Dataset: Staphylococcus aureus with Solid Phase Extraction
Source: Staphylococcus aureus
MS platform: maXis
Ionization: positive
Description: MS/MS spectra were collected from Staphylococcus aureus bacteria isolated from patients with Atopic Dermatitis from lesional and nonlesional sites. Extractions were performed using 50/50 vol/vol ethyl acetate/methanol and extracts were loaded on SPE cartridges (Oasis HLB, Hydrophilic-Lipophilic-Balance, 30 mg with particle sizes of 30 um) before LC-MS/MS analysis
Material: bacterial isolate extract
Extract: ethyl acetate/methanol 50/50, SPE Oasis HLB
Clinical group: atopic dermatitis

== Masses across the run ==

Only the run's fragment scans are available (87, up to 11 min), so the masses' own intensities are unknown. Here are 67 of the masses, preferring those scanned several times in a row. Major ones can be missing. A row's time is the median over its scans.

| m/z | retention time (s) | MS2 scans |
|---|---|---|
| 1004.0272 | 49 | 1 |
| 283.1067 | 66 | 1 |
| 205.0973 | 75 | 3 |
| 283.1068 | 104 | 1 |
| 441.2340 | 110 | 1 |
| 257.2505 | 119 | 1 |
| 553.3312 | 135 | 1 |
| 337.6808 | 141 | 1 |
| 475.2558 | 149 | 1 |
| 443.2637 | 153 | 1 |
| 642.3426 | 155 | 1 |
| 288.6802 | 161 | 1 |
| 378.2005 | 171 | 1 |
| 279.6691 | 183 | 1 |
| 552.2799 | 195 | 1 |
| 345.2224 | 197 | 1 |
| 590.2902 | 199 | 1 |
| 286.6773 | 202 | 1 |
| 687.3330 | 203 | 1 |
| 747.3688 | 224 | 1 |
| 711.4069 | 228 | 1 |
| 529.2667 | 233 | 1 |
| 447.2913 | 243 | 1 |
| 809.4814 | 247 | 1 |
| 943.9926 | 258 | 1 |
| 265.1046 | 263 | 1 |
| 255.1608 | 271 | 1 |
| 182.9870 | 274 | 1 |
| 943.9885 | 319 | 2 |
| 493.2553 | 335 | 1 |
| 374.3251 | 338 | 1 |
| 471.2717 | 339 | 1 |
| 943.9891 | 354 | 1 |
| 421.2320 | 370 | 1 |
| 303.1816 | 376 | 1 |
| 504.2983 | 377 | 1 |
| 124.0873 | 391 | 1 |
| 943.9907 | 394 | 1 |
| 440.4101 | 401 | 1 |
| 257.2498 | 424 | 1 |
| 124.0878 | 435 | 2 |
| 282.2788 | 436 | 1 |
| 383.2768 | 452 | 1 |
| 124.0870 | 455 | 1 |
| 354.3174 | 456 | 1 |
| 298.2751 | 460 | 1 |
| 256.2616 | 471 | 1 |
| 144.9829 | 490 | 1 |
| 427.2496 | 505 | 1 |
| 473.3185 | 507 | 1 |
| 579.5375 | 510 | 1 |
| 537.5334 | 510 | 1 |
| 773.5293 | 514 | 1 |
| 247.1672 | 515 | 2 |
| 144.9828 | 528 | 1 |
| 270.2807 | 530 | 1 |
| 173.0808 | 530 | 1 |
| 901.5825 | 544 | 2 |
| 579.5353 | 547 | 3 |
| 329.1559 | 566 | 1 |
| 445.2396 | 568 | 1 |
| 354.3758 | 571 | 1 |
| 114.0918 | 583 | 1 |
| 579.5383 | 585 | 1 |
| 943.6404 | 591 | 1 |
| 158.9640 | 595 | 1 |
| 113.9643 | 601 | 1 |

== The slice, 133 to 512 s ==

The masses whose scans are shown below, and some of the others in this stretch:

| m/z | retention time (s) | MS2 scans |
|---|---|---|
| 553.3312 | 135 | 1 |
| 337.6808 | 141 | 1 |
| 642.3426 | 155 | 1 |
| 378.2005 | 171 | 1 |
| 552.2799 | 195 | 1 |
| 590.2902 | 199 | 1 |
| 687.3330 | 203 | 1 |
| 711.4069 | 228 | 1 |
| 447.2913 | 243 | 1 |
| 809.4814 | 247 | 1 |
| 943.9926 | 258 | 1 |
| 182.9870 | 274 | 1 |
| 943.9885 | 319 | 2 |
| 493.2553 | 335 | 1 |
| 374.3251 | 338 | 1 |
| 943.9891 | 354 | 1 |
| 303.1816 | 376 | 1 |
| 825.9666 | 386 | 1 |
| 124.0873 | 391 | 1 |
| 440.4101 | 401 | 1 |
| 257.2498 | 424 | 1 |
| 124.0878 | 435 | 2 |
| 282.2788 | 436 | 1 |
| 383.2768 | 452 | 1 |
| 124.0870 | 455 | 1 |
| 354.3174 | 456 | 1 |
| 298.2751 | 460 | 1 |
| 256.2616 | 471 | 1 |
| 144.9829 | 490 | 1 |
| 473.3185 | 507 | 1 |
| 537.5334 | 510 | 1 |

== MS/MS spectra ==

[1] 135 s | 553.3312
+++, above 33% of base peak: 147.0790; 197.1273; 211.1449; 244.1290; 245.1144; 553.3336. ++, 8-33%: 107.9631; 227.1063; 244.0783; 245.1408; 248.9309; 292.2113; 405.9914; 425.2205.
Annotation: Tentative composition C26H45N6O7+. This scan alone may not settle the call. (p = 0.71).
Structure candidates for C26H44N6O7 [M+H]+, most likely first: CC(C)CC(N)C(=O)N1CCCC1C(=O)NC(C(=O)N1CCCC1C(=O)NC(CCC(N)=O)C(=O)O)C(C)C (0.24) | something else (0.76)
Peak formulas, by exact mass: 147.0790 C10H11O+ | 197.1273 C10H17N2O2+ | 227.1063 C15H15O2+ | 244.0783 C10H14NO6+ | 244.1290 C10H18N3O4+ | 245.1408 C13H17N4O+ | 425.2205 C23H29N4O4+ | 553.3336 C26H45N6O7+ precursor

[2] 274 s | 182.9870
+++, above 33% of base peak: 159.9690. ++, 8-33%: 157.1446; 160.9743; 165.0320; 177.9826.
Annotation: Tentative composition C9H4NaOS+. Some main peaks are unassigned, so the spectrum may be mixed.

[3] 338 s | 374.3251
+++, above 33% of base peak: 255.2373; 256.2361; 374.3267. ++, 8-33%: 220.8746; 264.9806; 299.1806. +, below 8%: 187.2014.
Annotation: Tentative composition C21H44NO4+. This scan alone may not settle the call. Some main peaks are unassigned, so the spectrum may be mixed.

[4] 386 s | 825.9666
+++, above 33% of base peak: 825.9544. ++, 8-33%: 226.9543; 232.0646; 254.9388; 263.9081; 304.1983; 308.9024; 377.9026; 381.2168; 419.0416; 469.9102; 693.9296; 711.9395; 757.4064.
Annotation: Precursor loses C5H8O4 to 693.9296.

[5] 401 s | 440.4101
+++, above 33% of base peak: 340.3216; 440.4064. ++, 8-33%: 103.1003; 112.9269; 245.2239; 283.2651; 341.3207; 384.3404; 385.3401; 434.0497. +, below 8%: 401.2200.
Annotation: Likely formula C27H53NO3 ([M+H]+, ion C27H54NO3+). This scan alone may not settle the call. (p = 0.82).
Structure candidates for C27H53NO3 [M+H]+, most likely first: CCCCCCCCCCCCCCCC(=O)OCCN1C(C)(C)CC(O)CC1(C)C (in silico) (0.18) | something else (0.82)
Peak formulas, by exact mass: 283.2651 C18H35O2+ loss of C9H19NO | 340.3216 C21H42NO2+ loss of C6H12O | 341.3207 C25H41+ | 440.4064 C27H54NO3+ precursor

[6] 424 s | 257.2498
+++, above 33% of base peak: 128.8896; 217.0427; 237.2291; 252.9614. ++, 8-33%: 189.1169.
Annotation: Tentative composition C16H33O2+. This scan alone may not settle the call.

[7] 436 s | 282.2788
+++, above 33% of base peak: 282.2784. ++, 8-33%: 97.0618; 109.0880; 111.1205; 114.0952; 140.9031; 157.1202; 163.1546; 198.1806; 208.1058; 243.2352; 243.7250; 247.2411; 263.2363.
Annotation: The ion is C18H36NO+. This scan alone may not settle the call.

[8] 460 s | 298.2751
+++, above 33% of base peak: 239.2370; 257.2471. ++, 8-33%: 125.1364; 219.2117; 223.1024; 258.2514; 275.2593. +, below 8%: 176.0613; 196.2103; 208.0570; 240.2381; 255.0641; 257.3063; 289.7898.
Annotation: The ion is C18H36NO2+. This scan alone may not settle the call. (p = 0.92).
Peak formulas, by exact mass: 219.2117 C16H27+ | 239.2370 C16H31O+ loss of C2H5NO | 257.2471 C16H33O2+ loss of C2H3N

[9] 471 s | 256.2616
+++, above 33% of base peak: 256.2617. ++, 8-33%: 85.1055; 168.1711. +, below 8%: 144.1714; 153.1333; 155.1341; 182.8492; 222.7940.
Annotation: Tentative composition C16H34NO+. This scan alone may not settle the call.

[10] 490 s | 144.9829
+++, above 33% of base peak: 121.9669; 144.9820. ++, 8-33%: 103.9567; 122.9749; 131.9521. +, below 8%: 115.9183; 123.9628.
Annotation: Tentative composition C2H7ClO3P+. This scan alone may not settle the call.

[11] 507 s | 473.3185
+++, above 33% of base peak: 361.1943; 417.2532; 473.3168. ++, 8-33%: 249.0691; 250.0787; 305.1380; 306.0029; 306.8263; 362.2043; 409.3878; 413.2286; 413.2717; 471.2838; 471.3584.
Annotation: Likely formula C29H45O3P ([M+H]+, ion C29H46O3P+). (p = 0.88). Likely class: Benzene and substituted derivatives. This scan alone may not settle the call.
Structure candidates for C29H45O3P [M+H]+, most likely first: CC(C)(C)c1ccc(OP(C)(=O)Oc2ccc(C(C)(C)C)cc2C(C)(C)C)c(C(C)(C)C)c1 (0.22) | bis(2,4-ditert-butylphenyl) methyl phosphite, COP(Oc1ccc(C(C)(C)C)cc1C(C)(C)C)Oc1ccc(C(C)(C)C)cc1C(C)(C)C (0.12) | Cc1cc(C(C)(C)C)c(OP(O)Oc2ccc(C(C)(C)C)cc2C(C)(C)C)c(C(C)(C)C)c1 (0.10) | something else (0.56)
Peak formulas, by exact mass: 361.1943 C21H30O3P+ loss of C8H16 | 417.2532 C25H38O3P+ loss of C4H8 | 473.3168 C29H46O3P+ precursor

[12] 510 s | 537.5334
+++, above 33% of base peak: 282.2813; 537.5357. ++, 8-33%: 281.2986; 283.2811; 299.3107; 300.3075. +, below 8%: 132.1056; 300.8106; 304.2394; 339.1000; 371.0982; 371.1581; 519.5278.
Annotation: Likely N-[2-(hexadecanoylamino)ethyl]hexadecanamide, CCCCCCCCCCCCCCCC(=O)NCCNC(=O)CCCCCCCCCCCCCCC or a close isomer (C34H68N2O2, [M+H]+). (p = 0.70). Likely class: Fatty Acyls.
Peak formulas, by exact mass: 282.2813 C18H36NO+ | 519.5278 C34H67N2O+ loss of H2O | 537.5357 C34H69N2O2+ precursor

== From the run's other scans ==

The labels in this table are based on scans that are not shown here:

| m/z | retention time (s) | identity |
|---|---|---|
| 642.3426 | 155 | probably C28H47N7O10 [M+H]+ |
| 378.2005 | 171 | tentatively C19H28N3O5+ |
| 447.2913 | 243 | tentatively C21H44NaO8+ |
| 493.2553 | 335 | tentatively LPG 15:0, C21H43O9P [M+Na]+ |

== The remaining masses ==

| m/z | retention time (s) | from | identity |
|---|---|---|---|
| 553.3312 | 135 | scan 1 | tentatively C26H45N6O7+ |
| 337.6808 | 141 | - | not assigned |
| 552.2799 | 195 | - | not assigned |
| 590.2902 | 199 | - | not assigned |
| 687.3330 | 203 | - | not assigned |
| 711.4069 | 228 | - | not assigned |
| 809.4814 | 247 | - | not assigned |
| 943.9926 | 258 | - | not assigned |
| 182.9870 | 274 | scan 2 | tentatively C9H4NaOS+ (the spectrum may be mixed) |
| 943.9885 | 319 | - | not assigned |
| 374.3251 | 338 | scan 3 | tentatively C21H44NO4+ (the spectrum may be mixed) |
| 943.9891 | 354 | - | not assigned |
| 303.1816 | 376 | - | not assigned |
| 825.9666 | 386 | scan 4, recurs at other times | not assigned (perhaps background, or a peak's tail) |
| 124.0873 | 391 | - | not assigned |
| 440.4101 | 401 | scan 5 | probably C27H53NO3 [M+H]+ |
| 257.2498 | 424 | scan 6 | tentatively C16H33O2+ |
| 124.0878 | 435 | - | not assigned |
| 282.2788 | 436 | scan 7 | probably C18H36NO+ |
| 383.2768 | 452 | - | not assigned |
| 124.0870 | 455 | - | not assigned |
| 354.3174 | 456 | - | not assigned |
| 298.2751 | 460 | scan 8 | probably C18H36NO2+ |
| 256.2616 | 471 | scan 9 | tentatively C16H34NO+ |
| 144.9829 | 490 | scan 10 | tentatively C2H7ClO3P+ |
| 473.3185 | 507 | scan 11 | probably C29H45O3P [M+H]+ |
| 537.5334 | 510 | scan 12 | likely N-[2-(hexadecanoylamino)ethyl]hexadecanamide or an isomer, C34H68N2O2 [M+H]+, usually a lab contaminant |